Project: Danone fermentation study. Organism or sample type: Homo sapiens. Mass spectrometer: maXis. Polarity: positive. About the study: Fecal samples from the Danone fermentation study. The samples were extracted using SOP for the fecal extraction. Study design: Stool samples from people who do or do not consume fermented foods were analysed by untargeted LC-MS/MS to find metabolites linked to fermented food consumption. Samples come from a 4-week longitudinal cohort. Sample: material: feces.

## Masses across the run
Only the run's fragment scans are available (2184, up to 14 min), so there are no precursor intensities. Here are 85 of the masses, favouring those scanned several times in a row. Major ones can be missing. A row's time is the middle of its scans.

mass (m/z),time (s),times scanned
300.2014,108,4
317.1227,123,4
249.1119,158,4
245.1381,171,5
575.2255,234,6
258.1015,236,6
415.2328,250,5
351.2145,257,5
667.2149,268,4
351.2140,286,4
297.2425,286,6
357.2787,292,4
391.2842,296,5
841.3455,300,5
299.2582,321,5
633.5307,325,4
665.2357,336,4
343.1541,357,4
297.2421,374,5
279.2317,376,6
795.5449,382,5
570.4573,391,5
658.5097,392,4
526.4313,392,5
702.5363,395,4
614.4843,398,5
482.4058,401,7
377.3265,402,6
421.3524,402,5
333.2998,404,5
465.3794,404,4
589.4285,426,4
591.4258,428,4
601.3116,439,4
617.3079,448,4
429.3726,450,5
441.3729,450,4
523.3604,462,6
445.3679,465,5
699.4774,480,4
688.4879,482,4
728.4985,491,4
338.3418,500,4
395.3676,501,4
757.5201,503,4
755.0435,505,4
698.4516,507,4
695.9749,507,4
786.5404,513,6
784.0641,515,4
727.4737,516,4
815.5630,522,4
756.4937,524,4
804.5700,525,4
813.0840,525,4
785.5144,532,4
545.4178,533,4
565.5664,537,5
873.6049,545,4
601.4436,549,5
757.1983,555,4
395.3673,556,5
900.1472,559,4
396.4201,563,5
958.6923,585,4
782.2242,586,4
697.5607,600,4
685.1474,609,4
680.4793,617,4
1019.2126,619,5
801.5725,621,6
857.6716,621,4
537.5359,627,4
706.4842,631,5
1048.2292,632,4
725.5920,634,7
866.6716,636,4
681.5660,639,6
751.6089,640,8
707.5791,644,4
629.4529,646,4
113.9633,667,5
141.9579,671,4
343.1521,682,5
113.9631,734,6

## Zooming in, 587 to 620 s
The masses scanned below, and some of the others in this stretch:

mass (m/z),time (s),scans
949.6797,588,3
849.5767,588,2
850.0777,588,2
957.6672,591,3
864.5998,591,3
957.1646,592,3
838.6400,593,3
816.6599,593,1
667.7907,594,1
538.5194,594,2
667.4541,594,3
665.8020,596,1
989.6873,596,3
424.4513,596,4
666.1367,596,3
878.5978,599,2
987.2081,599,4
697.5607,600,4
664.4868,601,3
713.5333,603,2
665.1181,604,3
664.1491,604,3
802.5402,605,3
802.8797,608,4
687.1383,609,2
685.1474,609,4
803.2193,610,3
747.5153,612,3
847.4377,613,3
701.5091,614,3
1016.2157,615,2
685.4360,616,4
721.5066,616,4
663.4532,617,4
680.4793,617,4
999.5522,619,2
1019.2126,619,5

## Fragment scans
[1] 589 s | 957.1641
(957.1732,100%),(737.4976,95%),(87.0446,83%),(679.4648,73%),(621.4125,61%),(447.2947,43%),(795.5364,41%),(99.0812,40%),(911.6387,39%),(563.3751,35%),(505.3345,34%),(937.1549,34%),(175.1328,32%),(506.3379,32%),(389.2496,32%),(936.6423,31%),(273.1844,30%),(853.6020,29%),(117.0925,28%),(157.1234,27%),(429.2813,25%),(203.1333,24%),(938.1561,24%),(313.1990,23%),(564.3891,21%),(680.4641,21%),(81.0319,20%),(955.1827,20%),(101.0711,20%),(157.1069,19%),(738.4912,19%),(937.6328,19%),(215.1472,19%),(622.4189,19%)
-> Losses from the precursor: HF to 937.1549. Fragments with one fitting formula: 101.0711 C4H9N2O+, 87.0446 C4H7O2+. No confident formula. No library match.

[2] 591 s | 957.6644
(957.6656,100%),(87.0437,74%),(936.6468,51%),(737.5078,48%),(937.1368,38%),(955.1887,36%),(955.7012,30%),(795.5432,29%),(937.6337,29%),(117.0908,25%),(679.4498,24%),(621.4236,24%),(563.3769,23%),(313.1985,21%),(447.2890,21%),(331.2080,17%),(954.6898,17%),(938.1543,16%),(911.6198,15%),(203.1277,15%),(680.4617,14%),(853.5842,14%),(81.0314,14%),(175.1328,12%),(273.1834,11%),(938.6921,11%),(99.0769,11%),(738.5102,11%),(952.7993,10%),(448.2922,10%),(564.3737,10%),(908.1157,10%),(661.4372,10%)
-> Losses from the precursor: C2H6O to 911.6198. Fragments with one fitting formula: 117.0908 C6H13O2+, 87.0437 C4H7O2+. No confident formula. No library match.

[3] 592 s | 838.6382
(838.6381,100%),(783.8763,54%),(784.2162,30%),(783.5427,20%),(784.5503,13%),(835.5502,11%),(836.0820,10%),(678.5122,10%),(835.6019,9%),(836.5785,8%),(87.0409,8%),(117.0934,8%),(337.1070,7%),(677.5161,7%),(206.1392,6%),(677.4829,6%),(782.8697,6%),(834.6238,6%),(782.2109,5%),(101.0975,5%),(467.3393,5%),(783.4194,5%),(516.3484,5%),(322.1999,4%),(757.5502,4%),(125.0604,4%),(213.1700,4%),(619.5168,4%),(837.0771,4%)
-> Tentative composition C46H89NNaO10+. Another ion of the same compound would help confirm this. Some main peaks are unassigned, so the spectrum may be mixed.

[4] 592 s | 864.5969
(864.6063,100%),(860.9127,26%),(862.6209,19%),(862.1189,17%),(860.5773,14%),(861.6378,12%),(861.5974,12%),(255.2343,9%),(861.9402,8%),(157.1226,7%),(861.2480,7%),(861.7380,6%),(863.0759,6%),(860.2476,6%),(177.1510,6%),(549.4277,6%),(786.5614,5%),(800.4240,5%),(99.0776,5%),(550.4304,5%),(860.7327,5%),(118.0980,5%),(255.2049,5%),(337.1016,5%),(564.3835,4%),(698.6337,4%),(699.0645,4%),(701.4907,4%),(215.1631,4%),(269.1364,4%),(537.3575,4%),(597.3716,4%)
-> Fragments with one fitting formula: 157.1226 C9H17O2+, 118.0980 C4H12N3O+. No confident formula. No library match.

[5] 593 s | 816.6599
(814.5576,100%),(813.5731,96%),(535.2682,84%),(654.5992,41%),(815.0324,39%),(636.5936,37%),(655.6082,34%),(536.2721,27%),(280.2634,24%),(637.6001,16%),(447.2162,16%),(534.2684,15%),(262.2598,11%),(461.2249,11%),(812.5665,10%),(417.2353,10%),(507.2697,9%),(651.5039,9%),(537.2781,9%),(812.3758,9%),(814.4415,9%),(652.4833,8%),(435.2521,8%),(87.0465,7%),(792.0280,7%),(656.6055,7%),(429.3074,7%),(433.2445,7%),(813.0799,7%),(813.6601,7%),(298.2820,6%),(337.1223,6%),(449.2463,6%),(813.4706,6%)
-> The ion is C46H90NO10+. Some main peaks are unassigned, so the spectrum may be mixed.

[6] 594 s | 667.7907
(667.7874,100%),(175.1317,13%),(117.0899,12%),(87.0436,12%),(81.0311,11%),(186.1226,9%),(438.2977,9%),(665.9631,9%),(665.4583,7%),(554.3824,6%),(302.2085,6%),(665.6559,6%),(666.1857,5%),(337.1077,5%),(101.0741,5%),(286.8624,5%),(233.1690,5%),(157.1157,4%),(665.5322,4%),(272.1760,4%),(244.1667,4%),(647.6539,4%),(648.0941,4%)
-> Likely inorganic or metal-containing ion. This scan alone may not settle the call. Estimated probability 0.75.

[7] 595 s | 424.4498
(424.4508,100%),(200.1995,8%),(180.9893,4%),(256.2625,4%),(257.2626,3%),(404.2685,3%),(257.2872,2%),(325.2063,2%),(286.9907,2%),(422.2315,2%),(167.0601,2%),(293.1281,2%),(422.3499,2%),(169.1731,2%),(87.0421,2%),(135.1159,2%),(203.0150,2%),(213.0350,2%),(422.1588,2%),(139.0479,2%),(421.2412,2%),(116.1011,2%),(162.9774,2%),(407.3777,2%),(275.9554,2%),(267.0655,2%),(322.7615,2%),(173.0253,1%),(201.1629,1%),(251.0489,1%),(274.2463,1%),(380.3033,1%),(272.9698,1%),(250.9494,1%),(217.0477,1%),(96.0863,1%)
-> Tentative composition C28H58NO+. This scan alone may not settle the call.

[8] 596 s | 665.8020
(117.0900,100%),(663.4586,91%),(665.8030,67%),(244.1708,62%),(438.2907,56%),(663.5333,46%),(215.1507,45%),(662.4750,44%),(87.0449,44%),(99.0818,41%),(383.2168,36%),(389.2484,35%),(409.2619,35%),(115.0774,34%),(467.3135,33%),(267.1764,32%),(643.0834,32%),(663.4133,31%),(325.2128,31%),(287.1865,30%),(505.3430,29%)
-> Likely inorganic or metal-containing ion. This scan alone may not settle the call. Estimated probability 0.78.

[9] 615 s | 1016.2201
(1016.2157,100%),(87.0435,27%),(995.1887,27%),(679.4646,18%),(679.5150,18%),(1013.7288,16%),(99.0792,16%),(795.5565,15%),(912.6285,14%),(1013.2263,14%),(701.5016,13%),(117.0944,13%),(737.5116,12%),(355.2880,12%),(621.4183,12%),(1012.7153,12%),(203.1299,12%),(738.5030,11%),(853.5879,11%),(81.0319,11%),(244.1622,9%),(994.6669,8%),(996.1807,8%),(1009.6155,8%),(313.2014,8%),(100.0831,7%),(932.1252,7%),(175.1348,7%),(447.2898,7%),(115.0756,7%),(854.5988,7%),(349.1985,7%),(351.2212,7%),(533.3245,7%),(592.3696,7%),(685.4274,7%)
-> Fragments with one fitting formula: 115.0756 C6H11O2+, 87.0435 C4H7O2+. No confident formula. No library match.

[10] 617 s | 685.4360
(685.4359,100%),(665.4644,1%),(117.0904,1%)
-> Tentative composition C42H63NaO4P+. Another ion of the same compound would help confirm this.

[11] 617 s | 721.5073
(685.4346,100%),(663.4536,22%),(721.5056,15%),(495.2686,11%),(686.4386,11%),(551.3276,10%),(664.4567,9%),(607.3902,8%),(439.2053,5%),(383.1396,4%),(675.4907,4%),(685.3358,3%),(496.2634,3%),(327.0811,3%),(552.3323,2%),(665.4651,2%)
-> Tentative composition C44H70N2O4P+. Another ion of the same compound would help confirm this. Some main peaks are unassigned, so the spectrum may be mixed.

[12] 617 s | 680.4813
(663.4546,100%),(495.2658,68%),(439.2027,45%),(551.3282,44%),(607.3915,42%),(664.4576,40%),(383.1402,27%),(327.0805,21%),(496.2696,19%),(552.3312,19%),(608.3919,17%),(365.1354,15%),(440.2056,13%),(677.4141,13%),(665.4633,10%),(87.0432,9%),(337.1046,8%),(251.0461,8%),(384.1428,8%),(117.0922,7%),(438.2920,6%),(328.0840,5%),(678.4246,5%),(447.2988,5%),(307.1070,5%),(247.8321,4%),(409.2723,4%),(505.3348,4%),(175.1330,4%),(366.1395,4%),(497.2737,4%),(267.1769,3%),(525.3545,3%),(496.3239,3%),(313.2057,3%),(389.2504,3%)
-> [M+NH4]+ of C42H63O4P, probably Tris(2,4-di-tert-butylphenyl)phosphate, CC(C)(C)c1ccc(OP(=O)(Oc2ccc(C(C)(C)C)cc2C(C)(C)C)Oc2ccc(C(C)(C)C)cc2C(C)(C)C)c(C(C)(C)C)c1. Estimated probability 0.76. Class: Organic phosphoric acids and derivatives.
Possible structures for C42H63O4P [M+NH4]+ (probability):
Tris(2,4-di-tert-butylphenyl)phosphate, CC(C)(C)c1ccc(OP(=O)(Oc2ccc(C(C)(C)C)cc2C(C)(C)C)Oc2ccc(C(C)(C)C)cc2C(C)(C)C)c(C(C)(C)C)c1 0.76
other 0.24
Peak formulas, by exact mass:
251.0461 C12H12O4P+
307.1070 C16H20O4P+
383.1402 C22H24O4P+
439.2027 C26H32O4P+
447.2988 C27H44O3P+
495.2658 C30H40O4P+
551.3282 C34H48O4P+
607.3915 C38H56O4P+ loss of C4H11N
663.4546 C42H64O4P+ loss of NH3

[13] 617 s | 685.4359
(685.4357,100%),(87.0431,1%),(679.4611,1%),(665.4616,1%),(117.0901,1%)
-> Elutes with scan 12, and the two masses fit one molecule, C42H63O4P, as [M+NH4]+ there and [M+Na]+ here. So this ion is probably C42H63NaO4P+.

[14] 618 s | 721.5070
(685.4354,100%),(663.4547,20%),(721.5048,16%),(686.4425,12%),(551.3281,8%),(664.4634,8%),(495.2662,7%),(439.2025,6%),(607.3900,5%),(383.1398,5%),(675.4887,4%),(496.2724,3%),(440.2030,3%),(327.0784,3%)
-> Tentative composition C44H70N2O4P+. Another ion of the same compound would help confirm this. Some main peaks are unassigned, so the spectrum may be mixed.

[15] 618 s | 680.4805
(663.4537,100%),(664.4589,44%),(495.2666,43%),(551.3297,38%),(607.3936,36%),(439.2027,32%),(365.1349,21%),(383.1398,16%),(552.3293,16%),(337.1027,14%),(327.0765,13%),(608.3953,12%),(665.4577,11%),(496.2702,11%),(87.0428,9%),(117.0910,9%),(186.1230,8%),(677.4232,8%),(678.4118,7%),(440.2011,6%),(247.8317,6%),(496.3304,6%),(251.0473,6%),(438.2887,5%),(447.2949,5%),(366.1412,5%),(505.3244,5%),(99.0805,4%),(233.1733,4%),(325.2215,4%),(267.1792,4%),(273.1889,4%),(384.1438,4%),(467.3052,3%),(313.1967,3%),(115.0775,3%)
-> [M+NH4]+ of C42H63O4P, probably Tris(2,4-di-tert-butylphenyl)phosphate, CC(C)(C)c1ccc(OP(=O)(Oc2ccc(C(C)(C)C)cc2C(C)(C)C)Oc2ccc(C(C)(C)C)cc2C(C)(C)C)c(C(C)(C)C)c1. Estimated probability 0.76. Class: Organic phosphoric acids and derivatives.
Possible structures for C42H63O4P [M+NH4]+ (probability):
Tris(2,4-di-tert-butylphenyl)phosphate, CC(C)(C)c1ccc(OP(=O)(Oc2ccc(C(C)(C)C)cc2C(C)(C)C)Oc2ccc(C(C)(C)C)cc2C(C)(C)C)c(C(C)(C)C)c1 0.76
other 0.24
Peak formulas, by exact mass:
99.0805 C6H11O+
327.0765 C18H16O4P+
383.1398 C22H24O4P+
439.2027 C26H32O4P+
495.2666 C30H40O4P+
551.3297 C34H48O4P+
663.4537 C42H64O4P+ loss of NH3

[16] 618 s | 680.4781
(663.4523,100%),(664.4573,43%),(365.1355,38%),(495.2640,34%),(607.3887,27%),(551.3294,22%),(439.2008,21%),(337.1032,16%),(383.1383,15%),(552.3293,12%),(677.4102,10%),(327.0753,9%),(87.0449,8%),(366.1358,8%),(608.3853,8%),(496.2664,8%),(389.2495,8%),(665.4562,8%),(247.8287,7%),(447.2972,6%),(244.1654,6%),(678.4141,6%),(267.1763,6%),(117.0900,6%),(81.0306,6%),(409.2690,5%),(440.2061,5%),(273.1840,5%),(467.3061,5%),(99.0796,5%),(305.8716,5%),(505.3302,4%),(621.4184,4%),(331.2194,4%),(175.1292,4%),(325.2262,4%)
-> [M+NH4]+ of C42H63O4P, probably Tris(2,4-di-tert-butylphenyl)phosphate, CC(C)(C)c1ccc(OP(=O)(Oc2ccc(C(C)(C)C)cc2C(C)(C)C)Oc2ccc(C(C)(C)C)cc2C(C)(C)C)c(C(C)(C)C)c1. Estimated probability 0.74. Class: Organic phosphoric acids and derivatives. This scan alone may not settle the call.
Possible structures for C42H63O4P [M+NH4]+ (probability):
Tris(2,4-di-tert-butylphenyl)phosphate, CC(C)(C)c1ccc(OP(=O)(Oc2ccc(C(C)(C)C)cc2C(C)(C)C)Oc2ccc(C(C)(C)C)cc2C(C)(C)C)c(C(C)(C)C)c1 0.74
other 0.26
Peak formulas, by exact mass:
99.0796 C6H11O+
383.1383 C22H24O4P+
439.2008 C26H32O4P+
495.2640 C30H40O4P+
551.3294 C34H48O4P+
607.3887 C38H56O4P+ loss of C4H11N
608.3853 C37H55NO4P+ loss of C5H12
663.4523 C42H64O4P+ loss of NH3

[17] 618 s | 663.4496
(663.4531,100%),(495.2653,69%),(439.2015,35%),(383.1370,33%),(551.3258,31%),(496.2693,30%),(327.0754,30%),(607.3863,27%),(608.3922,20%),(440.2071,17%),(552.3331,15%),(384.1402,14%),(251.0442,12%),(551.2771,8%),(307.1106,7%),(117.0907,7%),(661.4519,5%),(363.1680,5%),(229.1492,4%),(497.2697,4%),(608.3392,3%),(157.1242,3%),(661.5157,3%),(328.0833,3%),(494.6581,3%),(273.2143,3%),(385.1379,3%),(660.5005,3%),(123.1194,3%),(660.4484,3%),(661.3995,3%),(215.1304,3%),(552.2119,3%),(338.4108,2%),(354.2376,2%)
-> Appears at about the same time as scan 12, and the two masses fit one molecule, C42H63O4P, as [M+NH4]+ there and [M+H]+ here. [M+H]+ of C42H63O4P, probably Tris(2,4-di-tert-butylphenyl)phosphate, CC(C)(C)c1ccc(OP(=O)(Oc2ccc(C(C)(C)C)cc2C(C)(C)C)Oc2ccc(C(C)(C)C)cc2C(C)(C)C)c(C(C)(C)C)c1. This scan alone may not settle the call. Estimated probability 0.75.
Possible structures for C42H63O4P [M+H]+ (probability):
Tris(2,4-di-tert-butylphenyl)phosphate, CC(C)(C)c1ccc(OP(=O)(Oc2ccc(C(C)(C)C)cc2C(C)(C)C)Oc2ccc(C(C)(C)C)cc2C(C)(C)C)c(C(C)(C)C)c1 0.75
other 0.25
Peak formulas, by exact mass:
307.1106 C23H15O+
439.2015 C26H32O4P+
495.2653 C30H40O4P+
551.3258 C34H48O4P+
552.3331 C34H49O4P+•
607.3863 C38H56O4P+ loss of C4H8
663.4531 C42H64O4P+ (precursor)

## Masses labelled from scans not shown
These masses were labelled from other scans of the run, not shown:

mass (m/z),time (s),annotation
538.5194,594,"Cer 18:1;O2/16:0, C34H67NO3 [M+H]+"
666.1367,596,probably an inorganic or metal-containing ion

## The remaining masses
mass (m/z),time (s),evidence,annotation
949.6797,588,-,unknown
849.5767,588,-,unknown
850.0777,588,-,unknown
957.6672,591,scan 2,unknown
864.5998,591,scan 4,unknown
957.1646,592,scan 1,unknown
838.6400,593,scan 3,tentatively C46H89NNaO10+ (the spectrum may be mixed)
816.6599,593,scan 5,probably C46H90NO10+ (the spectrum may be mixed)
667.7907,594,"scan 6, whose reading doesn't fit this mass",unknown
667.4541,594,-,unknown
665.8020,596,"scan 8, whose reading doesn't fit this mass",unknown
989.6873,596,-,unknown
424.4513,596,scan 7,tentatively C28H58NO+
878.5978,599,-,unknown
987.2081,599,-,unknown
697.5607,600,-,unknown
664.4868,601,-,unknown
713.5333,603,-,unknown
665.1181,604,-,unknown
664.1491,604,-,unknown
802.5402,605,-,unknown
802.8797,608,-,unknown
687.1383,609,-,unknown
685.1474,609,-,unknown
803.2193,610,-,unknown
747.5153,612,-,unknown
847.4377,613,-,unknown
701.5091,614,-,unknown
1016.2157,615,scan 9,unknown
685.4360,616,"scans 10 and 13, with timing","probably [M+Na]+ of the molecule that gives 663.4532 (likely Tris(2,4-di-tert-butylphenyl)phosphate), usually a lab contaminant"
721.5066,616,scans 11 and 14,tentatively C44H70N2O4P+ (the spectrum may be mixed)
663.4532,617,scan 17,"likely Tris(2,4-di-tert-butylphenyl)phosphate, C42H63O4P [M+H]+, usually a lab contaminant"
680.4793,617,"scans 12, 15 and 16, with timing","probably [M+NH4]+ of the molecule that gives 663.4532 (likely Tris(2,4-di-tert-butylphenyl)phosphate), usually a lab contaminant"
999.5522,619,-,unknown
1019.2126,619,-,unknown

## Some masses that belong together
- At 617 s, 3 masses probably come from one molecule, likely Tris(2,4-di-tert-butylphenyl)phosphate (C42H63O4P), usually a lab contaminant: 663.4532 [M+H]+, 685.4360 [M+Na]+ and 680.4793 [M+NH4]+.